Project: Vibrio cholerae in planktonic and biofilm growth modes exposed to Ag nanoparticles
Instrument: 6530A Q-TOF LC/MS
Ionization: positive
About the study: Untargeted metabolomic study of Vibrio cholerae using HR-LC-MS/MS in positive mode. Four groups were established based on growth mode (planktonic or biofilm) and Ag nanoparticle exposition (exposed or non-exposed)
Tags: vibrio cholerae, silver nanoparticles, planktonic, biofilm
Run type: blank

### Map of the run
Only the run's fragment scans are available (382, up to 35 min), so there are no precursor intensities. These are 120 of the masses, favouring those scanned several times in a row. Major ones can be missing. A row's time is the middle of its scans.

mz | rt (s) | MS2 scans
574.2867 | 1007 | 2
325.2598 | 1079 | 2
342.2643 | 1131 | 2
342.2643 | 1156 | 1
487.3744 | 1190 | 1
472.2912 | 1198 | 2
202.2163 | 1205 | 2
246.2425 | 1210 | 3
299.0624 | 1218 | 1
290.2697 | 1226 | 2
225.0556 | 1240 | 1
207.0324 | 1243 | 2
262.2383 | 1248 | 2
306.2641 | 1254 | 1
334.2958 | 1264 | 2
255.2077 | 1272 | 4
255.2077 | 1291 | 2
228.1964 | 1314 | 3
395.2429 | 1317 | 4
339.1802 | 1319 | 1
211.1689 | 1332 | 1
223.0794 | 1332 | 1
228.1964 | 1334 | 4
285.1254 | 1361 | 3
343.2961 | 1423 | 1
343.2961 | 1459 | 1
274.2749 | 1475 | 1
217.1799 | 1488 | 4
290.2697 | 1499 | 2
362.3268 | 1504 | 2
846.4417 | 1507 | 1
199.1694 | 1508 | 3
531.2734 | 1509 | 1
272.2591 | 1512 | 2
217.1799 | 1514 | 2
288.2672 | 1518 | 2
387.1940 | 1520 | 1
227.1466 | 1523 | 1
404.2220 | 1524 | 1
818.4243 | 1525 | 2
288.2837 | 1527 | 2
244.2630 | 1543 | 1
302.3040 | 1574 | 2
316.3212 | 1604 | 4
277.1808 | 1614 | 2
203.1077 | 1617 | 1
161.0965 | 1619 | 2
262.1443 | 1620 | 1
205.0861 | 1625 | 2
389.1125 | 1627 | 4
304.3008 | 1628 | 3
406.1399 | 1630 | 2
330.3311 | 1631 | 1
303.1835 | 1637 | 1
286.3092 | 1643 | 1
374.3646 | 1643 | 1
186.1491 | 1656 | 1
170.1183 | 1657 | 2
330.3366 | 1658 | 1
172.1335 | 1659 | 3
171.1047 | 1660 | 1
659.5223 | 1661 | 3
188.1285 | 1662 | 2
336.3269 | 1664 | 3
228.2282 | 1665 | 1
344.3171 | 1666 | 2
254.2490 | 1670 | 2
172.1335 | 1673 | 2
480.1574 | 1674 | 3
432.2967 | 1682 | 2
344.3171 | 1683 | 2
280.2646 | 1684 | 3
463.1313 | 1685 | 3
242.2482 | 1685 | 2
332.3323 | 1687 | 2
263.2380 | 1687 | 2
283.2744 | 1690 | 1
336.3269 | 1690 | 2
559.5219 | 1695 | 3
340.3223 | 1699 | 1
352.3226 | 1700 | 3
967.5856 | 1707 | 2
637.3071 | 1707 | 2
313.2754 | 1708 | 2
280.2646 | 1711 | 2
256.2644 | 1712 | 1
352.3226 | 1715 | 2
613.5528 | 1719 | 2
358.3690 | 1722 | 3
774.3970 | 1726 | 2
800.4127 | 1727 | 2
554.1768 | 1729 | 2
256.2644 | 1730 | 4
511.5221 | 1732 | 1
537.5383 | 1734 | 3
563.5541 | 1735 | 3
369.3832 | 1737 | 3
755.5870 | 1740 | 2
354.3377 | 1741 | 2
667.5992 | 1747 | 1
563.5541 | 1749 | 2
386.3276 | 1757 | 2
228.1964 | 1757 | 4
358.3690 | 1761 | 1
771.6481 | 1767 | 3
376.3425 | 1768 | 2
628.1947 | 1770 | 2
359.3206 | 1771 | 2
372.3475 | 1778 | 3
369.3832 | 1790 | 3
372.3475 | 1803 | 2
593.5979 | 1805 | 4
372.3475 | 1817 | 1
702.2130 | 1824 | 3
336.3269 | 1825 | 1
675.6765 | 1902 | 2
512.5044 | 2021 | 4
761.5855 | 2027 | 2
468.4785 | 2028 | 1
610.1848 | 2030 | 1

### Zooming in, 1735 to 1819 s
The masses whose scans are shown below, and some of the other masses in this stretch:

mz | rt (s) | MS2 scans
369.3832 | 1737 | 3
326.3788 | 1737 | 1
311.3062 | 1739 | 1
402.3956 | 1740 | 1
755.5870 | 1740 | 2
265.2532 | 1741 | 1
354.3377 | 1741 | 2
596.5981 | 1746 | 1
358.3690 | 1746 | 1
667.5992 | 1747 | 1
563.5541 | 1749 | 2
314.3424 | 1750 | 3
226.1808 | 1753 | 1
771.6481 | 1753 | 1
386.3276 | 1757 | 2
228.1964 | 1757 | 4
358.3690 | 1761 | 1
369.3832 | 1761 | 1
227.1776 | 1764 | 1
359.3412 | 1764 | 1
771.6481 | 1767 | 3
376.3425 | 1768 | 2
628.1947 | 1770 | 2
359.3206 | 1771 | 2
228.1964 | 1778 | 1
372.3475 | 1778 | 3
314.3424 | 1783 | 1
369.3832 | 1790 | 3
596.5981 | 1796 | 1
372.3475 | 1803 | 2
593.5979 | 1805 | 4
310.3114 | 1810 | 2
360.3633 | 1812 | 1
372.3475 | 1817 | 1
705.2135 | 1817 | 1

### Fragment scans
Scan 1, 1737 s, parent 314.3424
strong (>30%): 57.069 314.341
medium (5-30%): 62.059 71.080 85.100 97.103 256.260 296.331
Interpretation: C20H44NO+; most likely C20H43NO as [M+H]+. No structure assigned.
Chance of each structure for C20H43NO [M+H]+:
- 2-(octadecan-2-ylamino)ethanol, CCCCCCCCCCCCCCCCC(C)NCCO (0.13)
- none of these (0.87)
Peak formulas, by exact mass:
- 57.069 = C4H9+
- 62.059 = C2H8NO+
- 85.100 = C6H13+
- 296.331 = C20H42N+ loss of H2O
- 314.341 = C20H44NO+ precursor

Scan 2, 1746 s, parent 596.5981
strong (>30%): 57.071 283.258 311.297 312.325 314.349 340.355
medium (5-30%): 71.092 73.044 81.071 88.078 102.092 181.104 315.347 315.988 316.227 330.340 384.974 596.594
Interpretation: Low-mass fragments fit 81.071 C6H9+, 57.071 C4H9+.

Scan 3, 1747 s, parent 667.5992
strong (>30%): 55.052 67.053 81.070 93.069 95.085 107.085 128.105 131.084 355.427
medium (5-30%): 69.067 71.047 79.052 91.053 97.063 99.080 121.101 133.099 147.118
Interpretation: Low-mass fragments fit 121.101 C9H13+, 95.085 C7H11+, 93.069 C7H9+, 81.070 C6H9+.

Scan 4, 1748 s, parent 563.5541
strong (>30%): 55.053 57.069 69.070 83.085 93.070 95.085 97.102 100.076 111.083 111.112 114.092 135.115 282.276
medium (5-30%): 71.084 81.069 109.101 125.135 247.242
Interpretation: Composition C36H71N2O2+; not identified further.
Peak formulas, by exact mass:
- 57.069 = C4H9+
- 69.070 = C5H9+
- 81.069 = C6H9+
- 83.085 = C6H11+
- 93.070 = C7H9+
- 95.085 = C7H11+
- 97.102 = C7H13+
- 100.076 = C5H10NO+
- 109.101 = C8H13+
- 114.092 = C6H12NO+
- 247.242 = C18H31+
- 282.276 = C18H36NO+

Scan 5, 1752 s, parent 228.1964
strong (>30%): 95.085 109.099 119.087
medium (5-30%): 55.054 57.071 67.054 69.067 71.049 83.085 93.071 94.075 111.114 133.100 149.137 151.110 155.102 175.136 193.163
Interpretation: Composition C13H26NO2+; not identified further.

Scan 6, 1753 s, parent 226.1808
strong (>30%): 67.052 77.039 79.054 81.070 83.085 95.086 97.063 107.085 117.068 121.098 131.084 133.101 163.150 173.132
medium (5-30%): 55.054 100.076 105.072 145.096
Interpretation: C13H24NO2+; most likely C13H23NO2 as [M+H]+. No structure assigned.
Peak formulas, by exact mass:
- 55.054 = C4H7+ loss of C9H17NO2
- 77.039 = C6H5+
- 79.054 = C6H7+ loss of C7H17NO2
- 81.070 = C6H9+ loss of C7H15NO2
- 83.085 = C6H11+ loss of C7H13NO2
- 95.086 = C7H11+ loss of C6H13NO2
- 97.063 = C6H9O+ loss of C7H15NO
- 100.076 = C5H10NO+ loss of C8H14O
- 107.085 = C8H11+ loss of C5H13NO2
- 131.084 = C10H11+
- 133.101 = C10H13+
- 173.132 = C13H17+ loss of 2 H2O + NH3

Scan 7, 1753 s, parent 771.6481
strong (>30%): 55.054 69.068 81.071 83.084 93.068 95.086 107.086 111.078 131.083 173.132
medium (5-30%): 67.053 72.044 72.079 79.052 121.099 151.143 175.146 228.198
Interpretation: A weak lead: HexCer 38:2;O2, C44H83NO8, [M+NH4]+. This scan alone may not settle the call.
Peak formulas, by exact mass:
- 55.054 = C4H7+
- 72.044 = C3H6NO+
- 81.071 = C6H9+
- 83.084 = C6H11+
- 95.086 = C7H11+
- 107.086 = C8H11+
- 173.132 = C13H17+

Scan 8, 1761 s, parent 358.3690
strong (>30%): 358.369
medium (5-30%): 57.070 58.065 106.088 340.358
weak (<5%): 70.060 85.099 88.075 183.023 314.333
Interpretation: Composition C22H48NO2+; not identified further.
Peak formulas, by exact mass:
- 57.070 = C4H9+
- 340.358 = C22H46NO+ loss of H2O
- 358.369 = C22H48NO2+ precursor

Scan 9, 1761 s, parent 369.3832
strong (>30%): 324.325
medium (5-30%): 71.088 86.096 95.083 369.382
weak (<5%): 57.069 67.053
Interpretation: Tentatively Stearamidopropyl dimethylamine, CCCCCCCCCCCCCCCCCC(=O)NCCCN(C)C or a related isomer (C23H48N2O, [M+H]+).
Chance of each structure for C23H48N2O [M+H]+:
- Stearamidopropyl dimethylamine, CCCCCCCCCCCCCCCCCC(=O)NCCCN(C)C (0.47)
- none of these (0.53)
Peak formulas, by exact mass:
- 57.069 = C4H9+
- 67.053 = C5H7+
- 86.096 = C5H12N+
- 324.325 = C21H42NO+ loss of C2H7N
- 369.382 = C23H49N2O+ precursor

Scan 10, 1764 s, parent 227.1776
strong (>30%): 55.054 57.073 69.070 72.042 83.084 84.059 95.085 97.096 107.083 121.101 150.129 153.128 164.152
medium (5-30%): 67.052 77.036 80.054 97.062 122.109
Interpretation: Low-mass fragments fit 153.128 C10H17O+, 121.101 C9H13+, 95.085 C7H11+, 69.070 C5H9+, 55.054 C4H7+.

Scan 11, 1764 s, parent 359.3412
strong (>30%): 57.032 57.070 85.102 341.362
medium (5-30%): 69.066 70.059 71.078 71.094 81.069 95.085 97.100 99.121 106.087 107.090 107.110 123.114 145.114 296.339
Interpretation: Low-mass fragments fit 106.087 C4H12NO2+, 97.100 C7H13+, 85.102 C6H13+, 81.069 C6H9+, 57.070 C4H9+, 57.032 C3H5O+.

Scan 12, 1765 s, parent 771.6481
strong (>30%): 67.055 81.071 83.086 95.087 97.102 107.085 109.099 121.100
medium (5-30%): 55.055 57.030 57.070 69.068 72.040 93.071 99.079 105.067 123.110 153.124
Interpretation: Tentative composition C44H87N2O8+. This scan alone may not settle the call.

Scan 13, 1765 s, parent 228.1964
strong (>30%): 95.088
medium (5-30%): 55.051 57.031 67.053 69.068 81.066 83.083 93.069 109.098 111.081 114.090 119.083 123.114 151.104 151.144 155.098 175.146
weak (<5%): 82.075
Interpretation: Composition C13H26NO2+; not identified further. Much of the strong signal is not assigned to this ion.

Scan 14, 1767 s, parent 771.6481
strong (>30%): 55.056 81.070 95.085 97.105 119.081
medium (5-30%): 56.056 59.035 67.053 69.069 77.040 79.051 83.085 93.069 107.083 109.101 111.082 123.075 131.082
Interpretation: Tentative composition C44H87N2O8+. This scan alone may not settle the call.
Peak formulas, by exact mass:
- 69.069 = C5H9+
- 81.070 = C6H9+
- 83.085 = C6H11+
- 93.069 = C7H9+
- 95.085 = C7H11+
- 109.101 = C8H13+
- 119.081 = C4H11N2O2+
- 123.075 = C3H11N2O3+
- 131.082 = C5H11N2O2+

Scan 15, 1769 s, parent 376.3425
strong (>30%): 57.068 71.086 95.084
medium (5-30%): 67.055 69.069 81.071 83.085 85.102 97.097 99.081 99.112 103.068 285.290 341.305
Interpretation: Probably MG 18:0, C21H42O4, as [M+NH4]+.
Peak formulas, by exact mass:
- 67.055 = C5H7+
- 69.069 = C5H9+
- 71.086 = C5H11+
- 83.085 = C6H11+
- 85.102 = C6H13+
- 95.084 = C7H11+
- 341.305 = C21H41O3+ loss of H2O + NH3

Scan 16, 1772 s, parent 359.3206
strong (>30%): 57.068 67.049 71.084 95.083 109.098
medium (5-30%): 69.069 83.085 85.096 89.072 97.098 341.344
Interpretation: Low-mass fragments fit 89.072 C3H9N2O+, 83.085 C6H11+, 71.084 C5H11+, 69.069 C5H9+.

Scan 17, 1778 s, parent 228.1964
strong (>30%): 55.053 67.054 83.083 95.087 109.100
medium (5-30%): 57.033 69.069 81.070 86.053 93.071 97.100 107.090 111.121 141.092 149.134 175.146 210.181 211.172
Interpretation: Composition C13H26NO2+; not identified further. This scan alone may not settle the call.

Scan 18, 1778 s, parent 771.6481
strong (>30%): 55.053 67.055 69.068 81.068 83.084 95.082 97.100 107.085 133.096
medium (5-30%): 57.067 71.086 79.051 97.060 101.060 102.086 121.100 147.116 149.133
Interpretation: Tentative composition C44H87N2O8+. This scan alone may not settle the call.

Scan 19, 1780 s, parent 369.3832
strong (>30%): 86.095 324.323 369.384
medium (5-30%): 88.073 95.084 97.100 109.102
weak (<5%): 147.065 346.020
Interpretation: Tentative composition C23H49N2O+.
Chance of each structure for C23H48N2O [M+H]+:
- Stearamidopropyl dimethylamine, CCCCCCCCCCCCCCCCCC(=O)NCCCN(C)C (0.13)
- N-[3-(dimethylamino)propyl]-16-methylheptadecanamide, CC(C)CCCCCCCCCCCCCCC(=O)NCCCN(C)C (0.13)
- none of these (0.74)
Peak formulas, by exact mass:
- 86.095 = C5H12N+
- 95.084 = C7H11+
- 97.100 = C7H13+
- 324.323 = C21H42NO+ loss of C2H7N
- 369.384 = C23H49N2O+ precursor

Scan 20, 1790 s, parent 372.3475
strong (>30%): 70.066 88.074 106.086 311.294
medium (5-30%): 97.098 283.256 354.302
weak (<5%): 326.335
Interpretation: C22H46NO3+; most likely C22H45NO3 as [M+H]+. No structure assigned. Class: Fatty Acyls. This scan alone may not settle the call.
Chance of each structure for C22H45NO3 [M+H]+:
- 2-(2-hydroxyethylamino)ethyl octadecanoate, CCCCCCCCCCCCCCCCCC(=O)OCCNCCO (0.16)
- N,N-bis(2-hydroxyethyl)octadecanamide, CCCCCCCCCCCCCCCCCC(=O)N(CCO)CCO (0.13)
- none of these (0.71)
Peak formulas, by exact mass:
- 70.066 = C4H8N+
- 106.086 = C4H12NO2+
- 311.294 = C20H39O2+ loss of C2H7NO

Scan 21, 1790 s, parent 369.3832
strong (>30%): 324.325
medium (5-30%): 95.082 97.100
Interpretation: Tentatively Stearamidopropyl dimethylamine, CCCCCCCCCCCCCCCCCC(=O)NCCCN(C)C or a related isomer (C23H48N2O, [M+H]+).
Chance of each structure for C23H48N2O [M+H]+:
- Stearamidopropyl dimethylamine, CCCCCCCCCCCCCCCCCC(=O)NCCCN(C)C (0.48)
- none of these (0.52)
Peak formulas, by exact mass:
- 324.325 = C21H42NO+ loss of C2H7N

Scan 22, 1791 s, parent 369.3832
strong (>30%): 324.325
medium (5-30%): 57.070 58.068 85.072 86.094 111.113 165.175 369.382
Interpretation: C23H49N2O+; most likely C23H48N2O as [M+H]+. No structure assigned.
Chance of each structure for C23H48N2O [M+H]+:
- Stearamidopropyl dimethylamine, CCCCCCCCCCCCCCCCCC(=O)NCCCN(C)C (0.49)
- N-[3-(dimethylamino)propyl]-16-methylheptadecanamide, CC(C)CCCCCCCCCCCCCCC(=O)NCCCN(C)C (0.11)
- N-[1-(dimethylamino)propan-2-yl]octadecanamide, CCCCCCCCCCCCCCCCCC(=O)NC(C)CN(C)C (0.05)
- none of these (0.35)
Peak formulas, by exact mass:
- 57.070 = C4H9+
- 324.325 = C21H42NO+ loss of C2H7N
- 369.382 = C23H49N2O+ precursor

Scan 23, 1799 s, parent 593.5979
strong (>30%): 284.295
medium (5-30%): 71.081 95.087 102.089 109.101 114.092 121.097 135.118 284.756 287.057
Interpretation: Tentative composition C38H77N2O2+.
Peak formulas, by exact mass:
- 109.101 = C8H13+
- 114.092 = C6H12NO+
- 121.097 = C4H13N2O2+
- 135.118 = C10H15+
- 284.295 = C18H38NO+

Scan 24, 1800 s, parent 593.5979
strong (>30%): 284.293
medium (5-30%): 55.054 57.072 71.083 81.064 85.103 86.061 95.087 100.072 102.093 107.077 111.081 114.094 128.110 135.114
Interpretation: Low-mass fragments fit 111.081 C7H11O+, 55.054 C4H7+. Formula candidates: C38H77N2O2+ 0.18.

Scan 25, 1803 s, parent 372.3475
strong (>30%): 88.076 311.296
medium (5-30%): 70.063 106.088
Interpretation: C22H46NO3+; most likely C22H45NO3 as [M+H]+. No structure assigned.
Peak formulas, by exact mass:
- 88.076 = C4H10NO+
- 311.296 = C20H39O2+ loss of C2H7NO

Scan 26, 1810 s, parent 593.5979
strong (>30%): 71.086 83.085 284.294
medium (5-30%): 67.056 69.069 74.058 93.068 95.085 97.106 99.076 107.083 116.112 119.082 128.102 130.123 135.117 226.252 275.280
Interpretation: Low-mass fragments fit 135.117 C10H15+, 130.123 C7H16NO+, 95.085 C7H11+, 83.085 C6H11+, 71.086 C5H11+, 69.069 C5H9+. Formula candidates: C38H77N2O2+ 0.40.

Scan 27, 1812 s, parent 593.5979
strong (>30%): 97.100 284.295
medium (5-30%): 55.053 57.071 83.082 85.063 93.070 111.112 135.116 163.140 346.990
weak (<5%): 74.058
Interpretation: Tentative composition C38H77N2O2+.
Peak formulas, by exact mass:
- 55.053 = C4H7+
- 93.070 = C7H9+
- 97.100 = C7H13+
- 135.116 = C10H15+
- 284.295 = C18H38NO+

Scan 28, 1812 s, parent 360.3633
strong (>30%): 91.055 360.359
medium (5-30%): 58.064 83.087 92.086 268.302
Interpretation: Low-mass fragments fit 91.055 C7H7+. Often a marker: 91.055 (benzyl or tropylium); isomers are possible. Formula candidates: C25H46N+ 0.47.

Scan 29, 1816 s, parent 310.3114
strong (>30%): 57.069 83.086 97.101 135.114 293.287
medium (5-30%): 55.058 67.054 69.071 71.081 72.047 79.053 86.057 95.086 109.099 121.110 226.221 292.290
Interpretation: Composition C20H40NO+; not identified further.

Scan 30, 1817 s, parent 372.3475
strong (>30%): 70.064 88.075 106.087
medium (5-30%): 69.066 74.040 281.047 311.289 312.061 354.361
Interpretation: C22H46NO3+; most likely C22H45NO3 as [M+H]+. No structure assigned. Class: Fatty Acyls.
Peak formulas, by exact mass:
- 70.064 = C4H8N+
- 88.075 = C4H10NO+
- 106.087 = C4H12NO2+

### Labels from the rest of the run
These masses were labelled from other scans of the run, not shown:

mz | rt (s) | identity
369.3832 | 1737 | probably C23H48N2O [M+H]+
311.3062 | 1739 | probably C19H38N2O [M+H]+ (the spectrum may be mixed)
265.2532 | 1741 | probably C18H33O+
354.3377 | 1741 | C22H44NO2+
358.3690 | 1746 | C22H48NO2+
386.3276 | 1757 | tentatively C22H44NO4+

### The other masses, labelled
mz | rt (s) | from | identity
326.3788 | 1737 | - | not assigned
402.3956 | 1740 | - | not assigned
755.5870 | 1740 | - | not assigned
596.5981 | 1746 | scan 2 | not assigned
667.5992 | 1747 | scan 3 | not assigned
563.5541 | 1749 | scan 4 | C36H71N2O2+
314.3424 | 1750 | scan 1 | probably C20H43NO [M+H]+
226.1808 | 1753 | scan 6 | probably C13H23NO2 [M+H]+
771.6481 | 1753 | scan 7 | tentatively HexCer 38:2;O2, C44H83NO8 [M+NH4]+
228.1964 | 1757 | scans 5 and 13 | probably C13H26NO2+
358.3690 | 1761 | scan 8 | C22H48NO2+
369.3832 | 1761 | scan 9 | tentatively Stearamidopropyl dimethylamine or an isomer, C23H48N2O [M+H]+, usually a lab contaminant
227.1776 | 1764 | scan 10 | not assigned
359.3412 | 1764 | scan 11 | not assigned
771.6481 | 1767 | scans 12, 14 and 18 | tentatively C44H87N2O8+
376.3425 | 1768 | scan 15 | likely MG 18:0, C21H42O4 [M+NH4]+
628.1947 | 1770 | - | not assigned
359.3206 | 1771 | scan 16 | not assigned
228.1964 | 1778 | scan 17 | probably C13H26NO2+
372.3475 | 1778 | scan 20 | probably C22H45NO3 [M+H]+
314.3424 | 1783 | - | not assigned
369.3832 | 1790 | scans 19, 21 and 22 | tentatively Stearamidopropyl dimethylamine or an isomer, C23H48N2O [M+H]+, usually a lab contaminant
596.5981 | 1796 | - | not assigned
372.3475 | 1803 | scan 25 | probably C22H45NO3 [M+H]+
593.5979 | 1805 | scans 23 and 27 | tentatively C38H77N2O2+
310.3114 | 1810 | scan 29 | probably C20H40NO+
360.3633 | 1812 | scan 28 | not assigned
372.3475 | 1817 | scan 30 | probably C22H45NO3 [M+H]+
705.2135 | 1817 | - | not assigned